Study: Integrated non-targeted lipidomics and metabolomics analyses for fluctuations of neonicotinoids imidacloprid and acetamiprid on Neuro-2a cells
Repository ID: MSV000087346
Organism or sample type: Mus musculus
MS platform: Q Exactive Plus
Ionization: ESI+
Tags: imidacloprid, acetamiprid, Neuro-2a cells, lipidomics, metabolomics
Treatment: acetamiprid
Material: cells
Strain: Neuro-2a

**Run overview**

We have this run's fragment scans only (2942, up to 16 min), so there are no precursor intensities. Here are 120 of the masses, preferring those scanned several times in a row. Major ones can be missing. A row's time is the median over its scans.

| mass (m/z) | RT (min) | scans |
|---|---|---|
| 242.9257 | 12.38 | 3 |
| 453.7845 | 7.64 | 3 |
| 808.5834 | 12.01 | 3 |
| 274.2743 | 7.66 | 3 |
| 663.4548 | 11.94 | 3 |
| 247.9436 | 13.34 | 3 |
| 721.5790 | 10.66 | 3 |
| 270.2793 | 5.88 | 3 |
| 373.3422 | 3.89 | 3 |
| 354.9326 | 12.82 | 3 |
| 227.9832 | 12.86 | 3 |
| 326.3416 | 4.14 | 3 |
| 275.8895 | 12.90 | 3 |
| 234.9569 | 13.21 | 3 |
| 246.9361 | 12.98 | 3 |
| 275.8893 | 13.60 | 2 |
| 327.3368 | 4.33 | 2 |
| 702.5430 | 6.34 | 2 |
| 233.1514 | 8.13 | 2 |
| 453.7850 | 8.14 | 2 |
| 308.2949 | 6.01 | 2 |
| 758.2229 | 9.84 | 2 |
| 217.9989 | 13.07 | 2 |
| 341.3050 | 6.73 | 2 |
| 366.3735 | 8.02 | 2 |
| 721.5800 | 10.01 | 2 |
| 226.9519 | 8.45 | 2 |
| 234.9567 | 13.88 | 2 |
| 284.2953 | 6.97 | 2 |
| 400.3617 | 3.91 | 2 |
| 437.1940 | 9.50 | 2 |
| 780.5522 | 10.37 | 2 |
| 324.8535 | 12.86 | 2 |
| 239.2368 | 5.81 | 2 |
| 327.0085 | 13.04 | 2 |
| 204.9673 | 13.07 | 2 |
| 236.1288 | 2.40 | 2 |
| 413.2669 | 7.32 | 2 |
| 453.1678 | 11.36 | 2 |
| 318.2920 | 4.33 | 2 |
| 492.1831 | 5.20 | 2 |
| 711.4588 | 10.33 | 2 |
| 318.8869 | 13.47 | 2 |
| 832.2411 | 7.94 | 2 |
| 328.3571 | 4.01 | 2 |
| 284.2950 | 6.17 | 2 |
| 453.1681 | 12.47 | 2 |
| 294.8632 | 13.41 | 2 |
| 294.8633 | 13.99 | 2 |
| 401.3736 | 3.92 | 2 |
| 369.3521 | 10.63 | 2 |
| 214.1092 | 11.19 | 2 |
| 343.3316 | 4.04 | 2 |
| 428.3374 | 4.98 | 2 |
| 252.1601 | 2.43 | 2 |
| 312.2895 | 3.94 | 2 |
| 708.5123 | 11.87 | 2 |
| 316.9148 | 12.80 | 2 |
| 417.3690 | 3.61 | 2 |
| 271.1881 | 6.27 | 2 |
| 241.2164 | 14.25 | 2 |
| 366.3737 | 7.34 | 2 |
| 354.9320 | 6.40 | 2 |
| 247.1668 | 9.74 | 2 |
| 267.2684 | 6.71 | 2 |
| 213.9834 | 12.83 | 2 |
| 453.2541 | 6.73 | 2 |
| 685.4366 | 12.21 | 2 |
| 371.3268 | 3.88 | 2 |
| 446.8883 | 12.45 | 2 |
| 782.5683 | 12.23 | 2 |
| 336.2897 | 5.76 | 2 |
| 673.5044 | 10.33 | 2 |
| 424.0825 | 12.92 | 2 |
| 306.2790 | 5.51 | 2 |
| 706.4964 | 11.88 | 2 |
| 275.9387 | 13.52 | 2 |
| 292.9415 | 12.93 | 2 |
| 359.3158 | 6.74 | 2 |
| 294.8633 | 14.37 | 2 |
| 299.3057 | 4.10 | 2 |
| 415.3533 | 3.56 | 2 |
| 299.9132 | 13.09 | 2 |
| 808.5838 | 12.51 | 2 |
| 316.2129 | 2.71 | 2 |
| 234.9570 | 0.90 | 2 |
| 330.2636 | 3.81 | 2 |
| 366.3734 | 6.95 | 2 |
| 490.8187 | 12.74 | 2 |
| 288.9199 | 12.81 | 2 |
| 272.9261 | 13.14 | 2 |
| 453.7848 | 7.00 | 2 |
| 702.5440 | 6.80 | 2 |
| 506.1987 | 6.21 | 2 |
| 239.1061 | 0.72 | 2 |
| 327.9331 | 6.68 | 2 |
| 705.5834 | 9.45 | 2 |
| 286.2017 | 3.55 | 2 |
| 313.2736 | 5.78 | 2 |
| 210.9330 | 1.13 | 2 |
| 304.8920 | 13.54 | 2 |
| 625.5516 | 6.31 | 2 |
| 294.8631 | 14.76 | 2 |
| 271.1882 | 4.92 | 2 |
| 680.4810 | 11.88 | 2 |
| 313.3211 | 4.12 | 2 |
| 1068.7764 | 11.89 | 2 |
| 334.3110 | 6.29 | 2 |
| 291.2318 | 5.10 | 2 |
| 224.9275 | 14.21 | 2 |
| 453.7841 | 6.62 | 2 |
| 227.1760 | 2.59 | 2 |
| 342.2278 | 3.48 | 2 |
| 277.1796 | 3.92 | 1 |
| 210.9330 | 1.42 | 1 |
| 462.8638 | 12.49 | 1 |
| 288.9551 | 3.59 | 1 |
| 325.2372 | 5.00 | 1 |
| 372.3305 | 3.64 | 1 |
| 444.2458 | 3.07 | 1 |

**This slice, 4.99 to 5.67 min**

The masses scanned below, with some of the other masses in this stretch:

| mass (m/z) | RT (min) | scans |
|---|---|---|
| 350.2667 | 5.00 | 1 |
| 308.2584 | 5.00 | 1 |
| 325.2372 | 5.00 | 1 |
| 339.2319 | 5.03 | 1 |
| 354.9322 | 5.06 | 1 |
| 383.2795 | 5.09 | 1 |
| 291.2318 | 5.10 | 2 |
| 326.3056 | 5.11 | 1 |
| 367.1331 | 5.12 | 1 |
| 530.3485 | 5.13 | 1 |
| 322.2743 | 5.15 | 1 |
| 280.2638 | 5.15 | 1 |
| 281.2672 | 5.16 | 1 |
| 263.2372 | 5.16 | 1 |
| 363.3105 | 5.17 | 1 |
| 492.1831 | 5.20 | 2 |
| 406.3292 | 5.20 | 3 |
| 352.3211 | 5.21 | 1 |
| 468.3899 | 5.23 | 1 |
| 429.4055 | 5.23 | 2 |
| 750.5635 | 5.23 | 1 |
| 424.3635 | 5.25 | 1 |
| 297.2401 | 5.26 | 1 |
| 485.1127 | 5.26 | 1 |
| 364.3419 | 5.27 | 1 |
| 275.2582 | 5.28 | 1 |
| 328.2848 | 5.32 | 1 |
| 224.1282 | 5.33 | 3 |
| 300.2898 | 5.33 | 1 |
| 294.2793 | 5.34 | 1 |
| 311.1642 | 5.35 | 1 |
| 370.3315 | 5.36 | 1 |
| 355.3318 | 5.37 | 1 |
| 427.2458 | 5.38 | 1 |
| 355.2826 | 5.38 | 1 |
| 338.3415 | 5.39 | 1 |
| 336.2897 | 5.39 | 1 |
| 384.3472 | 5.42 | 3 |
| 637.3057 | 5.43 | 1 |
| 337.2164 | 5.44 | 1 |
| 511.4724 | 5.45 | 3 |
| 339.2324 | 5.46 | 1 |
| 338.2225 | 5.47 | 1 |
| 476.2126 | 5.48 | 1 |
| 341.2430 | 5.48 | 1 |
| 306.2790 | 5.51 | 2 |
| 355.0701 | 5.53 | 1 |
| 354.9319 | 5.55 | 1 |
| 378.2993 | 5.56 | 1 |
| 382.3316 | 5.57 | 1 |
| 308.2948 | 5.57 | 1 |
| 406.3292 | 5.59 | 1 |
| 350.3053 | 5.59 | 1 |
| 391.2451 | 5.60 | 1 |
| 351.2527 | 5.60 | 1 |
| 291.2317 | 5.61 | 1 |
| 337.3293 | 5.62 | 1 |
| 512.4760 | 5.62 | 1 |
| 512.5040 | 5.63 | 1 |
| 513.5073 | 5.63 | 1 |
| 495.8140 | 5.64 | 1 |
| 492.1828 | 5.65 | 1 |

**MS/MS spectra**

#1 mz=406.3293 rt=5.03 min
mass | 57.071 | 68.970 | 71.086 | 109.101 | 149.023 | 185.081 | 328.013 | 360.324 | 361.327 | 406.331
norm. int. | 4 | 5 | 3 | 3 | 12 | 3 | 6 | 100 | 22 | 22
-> Ion formula C23H45NNaO3+; adduct and structure open. Another ion of the same compound would help confirm this.
Peak formulas, by exact mass:
  m/z 360.324 C22H43NNaO+ (CH2O2 lost)
  m/z 406.331 precursor

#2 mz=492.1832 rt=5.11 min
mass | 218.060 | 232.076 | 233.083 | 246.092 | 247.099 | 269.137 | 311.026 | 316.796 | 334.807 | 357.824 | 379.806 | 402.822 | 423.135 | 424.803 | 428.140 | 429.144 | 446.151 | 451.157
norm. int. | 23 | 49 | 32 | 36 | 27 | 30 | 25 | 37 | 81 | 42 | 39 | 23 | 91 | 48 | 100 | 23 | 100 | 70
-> No formula scored well. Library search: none.

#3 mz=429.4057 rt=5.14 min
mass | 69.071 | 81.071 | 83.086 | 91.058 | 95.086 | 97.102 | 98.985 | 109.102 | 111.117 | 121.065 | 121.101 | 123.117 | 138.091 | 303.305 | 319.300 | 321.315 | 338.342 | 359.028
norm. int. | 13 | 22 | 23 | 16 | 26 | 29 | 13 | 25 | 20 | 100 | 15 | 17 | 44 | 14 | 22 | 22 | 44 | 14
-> Candidate ion formulas, none certain: C25H53N2O3+, score 0.58. The first would be C25H52N2O3 as [M+H]+. Under C25H53N2O3+: peaks explained: 338.342 C22H44NO+, 319.300 C22H39O+, 303.305 C22H39+, 138.091 C8H12NO+, 123.117 C9H15+, 121.101 C9H13+, 121.065 C8H9O+, 111.117 C8H15+, 109.102 C8H13+, 97.102 C7H13+, 95.086 C7H11+, 83.086 C6H11+, 81.071 C6H9+, 69.071 C5H9+. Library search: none.

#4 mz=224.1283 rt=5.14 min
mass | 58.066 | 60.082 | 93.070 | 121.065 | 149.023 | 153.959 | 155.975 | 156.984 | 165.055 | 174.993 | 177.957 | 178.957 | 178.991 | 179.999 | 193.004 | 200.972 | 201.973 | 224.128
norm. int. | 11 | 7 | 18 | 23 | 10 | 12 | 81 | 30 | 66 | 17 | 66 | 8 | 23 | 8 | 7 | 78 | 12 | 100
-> Tentative composition C12H18NO3+. Much of the strong signal is not assigned to this ion.

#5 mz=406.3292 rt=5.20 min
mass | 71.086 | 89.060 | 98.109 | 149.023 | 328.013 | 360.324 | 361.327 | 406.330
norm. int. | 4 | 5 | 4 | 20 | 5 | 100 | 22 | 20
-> Ion formula C23H45NNaO3+; adduct and structure open. Another ion of the same compound would help confirm this.
Peak formulas, by exact mass:
  m/z 360.324 C22H43NNaO+ (CH2O2 lost)
  m/z 406.330 precursor

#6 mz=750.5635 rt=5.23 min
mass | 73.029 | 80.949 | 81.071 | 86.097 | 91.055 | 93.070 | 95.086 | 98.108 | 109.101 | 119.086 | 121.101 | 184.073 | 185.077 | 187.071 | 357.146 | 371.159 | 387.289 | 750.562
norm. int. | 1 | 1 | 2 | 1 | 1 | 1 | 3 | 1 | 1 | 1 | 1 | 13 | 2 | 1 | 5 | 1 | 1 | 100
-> Fragments with one fitting formula: 121.101 C9H13+, 119.086 C9H11+, 109.101 C8H13+, 95.086 C7H11+, 93.070 C7H9+, 91.055 C7H7+, 86.097 C5H12N+, 81.071 C6H9+, 73.029 C3H5O2+. No formula scored well. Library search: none.

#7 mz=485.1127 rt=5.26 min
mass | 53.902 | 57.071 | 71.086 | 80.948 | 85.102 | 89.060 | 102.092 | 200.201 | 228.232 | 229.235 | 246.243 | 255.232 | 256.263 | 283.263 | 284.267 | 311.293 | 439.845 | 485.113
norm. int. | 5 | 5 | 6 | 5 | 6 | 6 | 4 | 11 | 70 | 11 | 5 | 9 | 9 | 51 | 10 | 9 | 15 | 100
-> Ion formula C23H21F3N2NaO3S+; adduct and structure open. Another ion of the same compound would help confirm this. Much of the strong signal is not assigned to this ion.

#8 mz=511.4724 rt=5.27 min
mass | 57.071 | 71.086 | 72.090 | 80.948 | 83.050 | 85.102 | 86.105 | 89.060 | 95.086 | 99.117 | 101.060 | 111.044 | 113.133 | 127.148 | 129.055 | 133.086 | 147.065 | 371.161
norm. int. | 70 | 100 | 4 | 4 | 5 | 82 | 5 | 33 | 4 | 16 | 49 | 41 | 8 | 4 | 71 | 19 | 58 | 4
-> Ion formula C32H63O4+; adduct and structure open. Likely class: Fatty Acyls.
Peak formulas, by exact mass:
  m/z 57.071 C4H9+
  m/z 71.086 C5H11+
  m/z 83.050 C5H7O+
  m/z 85.102 C6H13+
  m/z 99.117 C7H15+
  m/z 101.060 C5H9O2+
  m/z 111.044 C6H7O2+
  m/z 113.133 C8H17+
  m/z 129.055 C6H9O3+
  m/z 147.065 C6H11O4+

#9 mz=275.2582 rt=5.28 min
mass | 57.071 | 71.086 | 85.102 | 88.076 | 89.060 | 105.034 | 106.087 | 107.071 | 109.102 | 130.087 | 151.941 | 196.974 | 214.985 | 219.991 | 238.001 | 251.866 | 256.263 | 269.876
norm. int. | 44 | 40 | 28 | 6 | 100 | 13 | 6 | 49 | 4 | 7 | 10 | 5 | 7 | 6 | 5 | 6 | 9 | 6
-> Likely 2-(2-dodecoxyethoxy)ethanol, CCCCCCCCCCCCOCCOCCO or a close isomer (C16H34O3, [M+H]+). Likely class: Organooxygen compounds.
Peak formulas, by exact mass:
  m/z 57.071 C4H9+
  m/z 71.086 C5H11+
  m/z 85.102 C6H13+
  m/z 107.071 C4H11O3+

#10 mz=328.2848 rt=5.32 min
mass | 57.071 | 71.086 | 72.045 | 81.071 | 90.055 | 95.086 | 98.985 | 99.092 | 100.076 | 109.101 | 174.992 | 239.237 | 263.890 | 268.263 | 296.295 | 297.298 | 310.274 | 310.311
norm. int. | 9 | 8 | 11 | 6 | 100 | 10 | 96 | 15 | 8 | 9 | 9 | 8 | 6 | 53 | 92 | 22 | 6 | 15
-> Likely formula C19H37NO3 ([M+H]+, ion C19H38NO3+).

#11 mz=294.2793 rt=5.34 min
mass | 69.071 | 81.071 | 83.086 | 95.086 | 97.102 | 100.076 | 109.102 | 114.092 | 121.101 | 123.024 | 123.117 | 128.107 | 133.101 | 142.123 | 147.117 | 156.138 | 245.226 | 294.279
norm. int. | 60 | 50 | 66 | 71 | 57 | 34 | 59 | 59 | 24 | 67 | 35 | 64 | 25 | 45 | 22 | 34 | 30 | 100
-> A weak lead: FA 18:2 amide of methylamine, C19H35NO, [M+H]+.
Peak formulas, by exact mass:
  m/z 69.071 C5H9+
  m/z 81.071 C6H9+
  m/z 83.086 C6H11+
  m/z 95.086 C7H11+
  m/z 97.102 C7H13+
  m/z 100.076 C5H10NO+
  m/z 109.102 C8H13+
  m/z 114.092 C6H12NO+
  m/z 121.101 C9H13+
  m/z 123.117 C9H15+
  m/z 128.107 C7H14NO+
  m/z 133.101 C10H13+
  m/z 142.123 C8H16NO+
  m/z 147.117 C11H15+
  m/z 156.138 C9H18NO+
  m/z 245.226 C18H29+
  m/z 294.279 precursor

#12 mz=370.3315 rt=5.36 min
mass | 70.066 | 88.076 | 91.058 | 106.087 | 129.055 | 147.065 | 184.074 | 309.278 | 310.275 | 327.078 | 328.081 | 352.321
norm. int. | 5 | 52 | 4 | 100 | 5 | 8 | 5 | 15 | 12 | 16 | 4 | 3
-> Likely the lipid FA 18:1 amide of diethanolamine (C22H43NO3, [M+H]+).
Peak formulas, by exact mass:
  m/z 70.066 C4H8N+
  m/z 88.076 C4H10NO+
  m/z 106.087 C4H12NO2+
  m/z 129.055 C6H9O3+
  m/z 309.278 C20H37O2+ (C2H7NO lost)
  m/z 310.275 C19H36NO2+ (C3H8O lost)

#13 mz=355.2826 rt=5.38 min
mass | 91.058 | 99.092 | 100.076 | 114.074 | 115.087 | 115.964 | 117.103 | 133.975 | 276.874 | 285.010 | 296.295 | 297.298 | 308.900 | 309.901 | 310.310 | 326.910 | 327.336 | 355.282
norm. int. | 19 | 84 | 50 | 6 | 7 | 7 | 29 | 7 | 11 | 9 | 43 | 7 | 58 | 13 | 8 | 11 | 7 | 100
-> Fragments with one fitting formula: 117.103 C5H13N2O+, 115.087 C5H11N2O+, 100.076 C5H10NO+, 99.092 C5H11N2+. No formula scored well. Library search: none.

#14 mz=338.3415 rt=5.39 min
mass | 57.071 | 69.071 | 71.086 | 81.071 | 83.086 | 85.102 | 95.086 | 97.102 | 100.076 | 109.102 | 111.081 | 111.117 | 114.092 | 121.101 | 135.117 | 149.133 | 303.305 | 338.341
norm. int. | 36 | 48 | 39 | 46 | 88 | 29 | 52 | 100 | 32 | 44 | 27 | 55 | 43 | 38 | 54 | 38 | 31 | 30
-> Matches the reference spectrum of FA 22:1 amide: C22H43NO, ion [M+H]+.
Peak formulas, by exact mass:
  m/z 57.071 C4H9+
  m/z 69.071 C5H9+
  m/z 71.086 C5H11+
  m/z 81.071 C6H9+
  m/z 83.086 C6H11+
  m/z 85.102 C6H13+
  m/z 95.086 C7H11+
  m/z 97.102 C7H13+
  m/z 100.076 C5H10NO+
  m/z 109.102 C8H13+
  m/z 111.081 C7H11O+
  m/z 111.117 C8H15+
  m/z 114.092 C6H12NO+
  m/z 121.101 C9H13+
  m/z 135.117 C10H15+
  m/z 149.133 C11H17+
  m/z 303.305 C22H39+ (H2O + NH3 lost)
  m/z 338.341 precursor

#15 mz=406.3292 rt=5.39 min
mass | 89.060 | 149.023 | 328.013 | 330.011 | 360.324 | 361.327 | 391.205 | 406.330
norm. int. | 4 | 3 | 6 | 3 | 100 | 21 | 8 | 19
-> Ion formula C23H45NNaO3+; adduct and structure open. Another ion of the same compound would help confirm this.
Peak formulas, by exact mass:
  m/z 360.324 C22H43NNaO+ (CH2O2 lost)
  m/z 406.330 precursor

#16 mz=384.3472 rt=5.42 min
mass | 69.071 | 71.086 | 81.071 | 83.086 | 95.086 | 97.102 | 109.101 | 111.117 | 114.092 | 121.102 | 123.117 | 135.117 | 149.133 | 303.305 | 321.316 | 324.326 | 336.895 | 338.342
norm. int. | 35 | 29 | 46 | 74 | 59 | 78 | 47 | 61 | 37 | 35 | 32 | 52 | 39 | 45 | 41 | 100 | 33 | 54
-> Likely formula C23H45NO3 ([M+H]+, ion C23H46NO3+).
Peak formulas, by exact mass:
  m/z 69.071 C5H9+
  m/z 71.086 C5H11+
  m/z 81.071 C6H9+
  m/z 83.086 C6H11+
  m/z 95.086 C7H11+
  m/z 97.102 C7H13+
  m/z 109.101 C8H13+
  m/z 111.117 C8H15+
  m/z 114.092 C6H12NO+
  m/z 121.102 C9H13+
  m/z 123.117 C9H15+
  m/z 135.117 C10H15+
  m/z 149.133 C11H17+
  m/z 303.305 C22H39+
  m/z 321.316 C22H41O+ (CH5NO2 lost)
  m/z 324.326 C21H42NO+ (C2H4O2 lost)
  m/z 338.342 C22H44NO+ (CH2O2 lost)

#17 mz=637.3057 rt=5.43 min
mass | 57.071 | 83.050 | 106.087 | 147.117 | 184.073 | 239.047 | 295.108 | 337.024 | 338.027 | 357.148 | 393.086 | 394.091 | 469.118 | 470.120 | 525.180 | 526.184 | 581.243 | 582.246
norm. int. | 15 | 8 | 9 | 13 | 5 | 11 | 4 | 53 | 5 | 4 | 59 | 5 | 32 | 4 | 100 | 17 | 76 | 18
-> Tentative composition C33H51O8P2+.
Chance of each structure for C33H50O8P2 [M+H]+:
  CC(C)(C)c1ccc(OP2(=O)OCC3(CO2)COP(=O)(Oc2ccc(C(C)(C)C)cc2C(C)(C)C)OC3)c(C(C)(C)C)c1 47%
  not listed 53%
Peak formulas, by exact mass:
  m/z 57.071 C4H9+
  m/z 83.050 C5H7O+
  m/z 147.117 C11H15+
  m/z 239.047 C11H12O4P+
  m/z 295.108 C8H25O7P2+
  m/z 337.024 C11H15O8P2+
  m/z 393.086 C15H23O8P2+
  m/z 469.118 C21H27O8P2+
  m/z 525.180 C25H35O8P2+
  m/z 581.243 C29H43O8P2+ (C4H8 lost)

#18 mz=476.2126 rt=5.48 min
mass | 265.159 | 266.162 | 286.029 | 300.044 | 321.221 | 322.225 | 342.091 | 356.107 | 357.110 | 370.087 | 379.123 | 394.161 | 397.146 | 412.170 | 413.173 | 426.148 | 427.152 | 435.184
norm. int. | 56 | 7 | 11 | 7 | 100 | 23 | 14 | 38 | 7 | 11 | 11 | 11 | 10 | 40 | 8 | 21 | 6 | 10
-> No formula scored well. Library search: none.

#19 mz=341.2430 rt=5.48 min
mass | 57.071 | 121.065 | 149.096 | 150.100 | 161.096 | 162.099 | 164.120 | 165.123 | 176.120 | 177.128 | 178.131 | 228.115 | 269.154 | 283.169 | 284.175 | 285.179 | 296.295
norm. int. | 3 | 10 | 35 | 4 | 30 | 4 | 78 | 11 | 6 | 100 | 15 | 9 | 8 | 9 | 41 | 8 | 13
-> Candidate ion formulas, none certain: C18H33N2O4+, score 0.47. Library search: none.

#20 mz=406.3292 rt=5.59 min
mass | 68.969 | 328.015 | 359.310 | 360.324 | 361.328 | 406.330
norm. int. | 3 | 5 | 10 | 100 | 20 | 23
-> Ion formula C23H45NNaO3+; adduct and structure open. Another ion of the same compound would help confirm this.
Peak formulas, by exact mass:
  m/z 360.324 C22H43NNaO+ (CH2O2 lost)
  m/z 406.330 precursor

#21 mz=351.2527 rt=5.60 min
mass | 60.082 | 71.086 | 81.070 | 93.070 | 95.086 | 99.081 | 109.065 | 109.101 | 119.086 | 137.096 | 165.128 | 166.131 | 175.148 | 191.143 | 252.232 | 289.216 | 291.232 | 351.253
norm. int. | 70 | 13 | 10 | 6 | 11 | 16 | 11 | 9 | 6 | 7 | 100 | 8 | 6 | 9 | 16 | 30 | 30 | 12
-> Likely formula C21H34O4 ([M+H]+, ion C21H35O4+).
Peak formulas, by exact mass:
  m/z 71.086 C5H11+
  m/z 81.070 C6H9+
  m/z 93.070 C7H9+
  m/z 95.086 C7H11+
  m/z 99.081 C6H11O+
  m/z 109.065 C7H9O+
  m/z 109.101 C8H13+
  m/z 119.086 C9H11+
  m/z 137.096 C9H13O+
  m/z 165.128 C11H17O+
  m/z 175.148 C13H19+
  m/z 191.143 C13H19O+
  m/z 289.216 C19H29O2+ (C2H6O2 lost)
  m/z 291.232 C19H31O2+ (C2H4O2 lost)
  m/z 351.253 precursor

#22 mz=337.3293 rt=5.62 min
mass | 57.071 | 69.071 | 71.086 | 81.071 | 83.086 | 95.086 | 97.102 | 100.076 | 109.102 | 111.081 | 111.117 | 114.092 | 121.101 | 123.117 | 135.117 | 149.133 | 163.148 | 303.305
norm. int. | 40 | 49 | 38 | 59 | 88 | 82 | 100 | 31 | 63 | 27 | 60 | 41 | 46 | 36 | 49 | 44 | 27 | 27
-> Tentative composition C22H42NO+. What was isolated is the M+1 isotope of that ion.

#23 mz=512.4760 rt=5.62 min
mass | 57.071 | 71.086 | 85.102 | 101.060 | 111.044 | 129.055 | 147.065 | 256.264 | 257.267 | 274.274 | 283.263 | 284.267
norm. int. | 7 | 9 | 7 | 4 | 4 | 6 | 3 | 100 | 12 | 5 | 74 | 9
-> Tentative composition C32H63O4+. What was isolated is the M+1 isotope of that ion.

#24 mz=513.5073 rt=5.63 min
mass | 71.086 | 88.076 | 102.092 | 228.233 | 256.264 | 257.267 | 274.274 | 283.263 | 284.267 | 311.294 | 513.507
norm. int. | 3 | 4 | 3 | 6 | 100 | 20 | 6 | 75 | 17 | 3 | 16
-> Tentative composition C32H66NO3+. What was isolated is the M+1 isotope of that ion.

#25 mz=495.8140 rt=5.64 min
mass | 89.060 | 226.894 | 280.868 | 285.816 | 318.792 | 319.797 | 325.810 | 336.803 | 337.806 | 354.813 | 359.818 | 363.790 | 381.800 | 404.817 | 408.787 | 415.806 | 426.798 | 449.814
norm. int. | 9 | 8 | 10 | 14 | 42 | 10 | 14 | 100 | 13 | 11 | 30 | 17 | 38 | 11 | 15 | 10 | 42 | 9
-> Likely inorganic or metal-containing ion.

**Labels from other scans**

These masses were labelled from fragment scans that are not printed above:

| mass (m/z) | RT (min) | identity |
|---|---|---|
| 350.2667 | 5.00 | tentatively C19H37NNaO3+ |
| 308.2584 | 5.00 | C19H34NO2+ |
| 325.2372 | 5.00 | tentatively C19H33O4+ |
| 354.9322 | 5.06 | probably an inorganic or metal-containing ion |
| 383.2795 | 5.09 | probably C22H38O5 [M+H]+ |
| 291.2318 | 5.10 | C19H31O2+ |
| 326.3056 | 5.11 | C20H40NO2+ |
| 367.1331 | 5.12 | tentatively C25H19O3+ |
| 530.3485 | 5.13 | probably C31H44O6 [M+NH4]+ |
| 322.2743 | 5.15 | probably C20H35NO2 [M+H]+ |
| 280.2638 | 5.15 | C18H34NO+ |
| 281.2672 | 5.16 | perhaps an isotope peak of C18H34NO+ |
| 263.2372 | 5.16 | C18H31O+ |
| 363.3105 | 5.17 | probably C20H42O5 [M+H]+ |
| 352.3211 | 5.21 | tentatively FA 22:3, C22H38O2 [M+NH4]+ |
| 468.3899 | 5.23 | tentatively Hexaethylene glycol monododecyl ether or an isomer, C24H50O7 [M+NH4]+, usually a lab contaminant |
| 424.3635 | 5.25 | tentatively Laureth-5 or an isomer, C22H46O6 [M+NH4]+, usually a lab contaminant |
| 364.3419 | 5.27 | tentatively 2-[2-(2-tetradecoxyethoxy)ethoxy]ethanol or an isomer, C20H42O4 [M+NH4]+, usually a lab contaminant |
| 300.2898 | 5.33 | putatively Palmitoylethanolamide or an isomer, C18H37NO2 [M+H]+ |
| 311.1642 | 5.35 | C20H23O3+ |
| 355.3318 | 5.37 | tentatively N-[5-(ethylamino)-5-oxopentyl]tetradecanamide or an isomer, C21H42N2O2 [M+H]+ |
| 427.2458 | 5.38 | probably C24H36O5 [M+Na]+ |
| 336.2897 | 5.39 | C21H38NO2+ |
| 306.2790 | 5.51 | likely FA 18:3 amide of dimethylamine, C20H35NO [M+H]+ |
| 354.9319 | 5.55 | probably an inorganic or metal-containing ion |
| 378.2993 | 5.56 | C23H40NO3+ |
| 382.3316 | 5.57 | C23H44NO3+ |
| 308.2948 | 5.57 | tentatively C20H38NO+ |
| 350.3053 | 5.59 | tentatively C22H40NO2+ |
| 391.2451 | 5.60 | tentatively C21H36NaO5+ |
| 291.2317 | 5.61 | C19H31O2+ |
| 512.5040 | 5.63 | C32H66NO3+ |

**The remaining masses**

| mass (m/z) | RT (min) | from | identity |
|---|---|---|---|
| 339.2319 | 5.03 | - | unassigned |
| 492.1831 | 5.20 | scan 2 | unassigned |
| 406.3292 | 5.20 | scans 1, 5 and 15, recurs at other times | probably C23H45NNaO3+ (perhaps background, or a peak's tail) |
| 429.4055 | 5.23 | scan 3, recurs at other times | unassigned (perhaps background, or a peak's tail) |
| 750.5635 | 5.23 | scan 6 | unassigned |
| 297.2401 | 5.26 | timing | probably [M+Na]+ of the molecule that gives 275.2582 (likely 2-(2-dodecoxyethoxy)ethanol or an isomer), usually a lab contaminant |
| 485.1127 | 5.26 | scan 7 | probably C23H21F3N2NaO3S+ (the spectrum may be mixed) |
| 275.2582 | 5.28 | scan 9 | likely 2-(2-dodecoxyethoxy)ethanol or an isomer, C16H34O3 [M+H]+, usually a lab contaminant |
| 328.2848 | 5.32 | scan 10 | probably C19H37NO3 [M+H]+ |
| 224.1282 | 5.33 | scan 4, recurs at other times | tentatively C12H18NO3+ (the spectrum may be mixed) (perhaps background, or a peak's tail) |
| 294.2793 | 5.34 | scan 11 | tentatively FA 18:2 amide of methylamine, C19H35NO [M+H]+ |
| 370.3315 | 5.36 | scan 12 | likely FA 18:1 amide of diethanolamine, C22H43NO3 [M+H]+, usually a lab contaminant |
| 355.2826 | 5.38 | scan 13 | unassigned |
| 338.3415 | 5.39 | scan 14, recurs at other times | putatively FA 22:1 amide, C22H43NO [M+H]+, usually a lab contaminant (perhaps background, or a peak's tail) |
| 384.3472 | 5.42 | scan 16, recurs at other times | probably C23H45NO3 [M+H]+ (perhaps background, or a peak's tail) |
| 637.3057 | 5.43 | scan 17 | tentatively C33H51O8P2+ |
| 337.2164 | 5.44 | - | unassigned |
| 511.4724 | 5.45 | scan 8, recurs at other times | C32H63O4+ (perhaps background, or a peak's tail) |
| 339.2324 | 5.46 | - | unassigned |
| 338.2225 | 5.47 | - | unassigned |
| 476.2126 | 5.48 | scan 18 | unassigned |
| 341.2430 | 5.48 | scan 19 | unassigned |
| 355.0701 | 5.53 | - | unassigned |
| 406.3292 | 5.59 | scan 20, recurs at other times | probably C23H45NNaO3+ (perhaps background, or a peak's tail) |
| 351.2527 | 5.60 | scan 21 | probably C21H34O4 [M+H]+ |
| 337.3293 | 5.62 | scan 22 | perhaps an isotope peak of C22H42NO+ |
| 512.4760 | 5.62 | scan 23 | perhaps an isotope peak of C32H63O4+ |
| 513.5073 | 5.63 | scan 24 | perhaps an isotope peak of C32H66NO3+ |
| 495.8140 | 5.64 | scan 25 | probably an inorganic or metal-containing ion |
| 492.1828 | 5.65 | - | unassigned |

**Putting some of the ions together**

- At 5.28 min, 2 masses probably come from one molecule, likely 2-(2-dodecoxyethoxy)ethanol or an isomer (C16H34O3), usually a lab contaminant: 275.2582 [M+H]+ and 297.2401 [M+Na]+.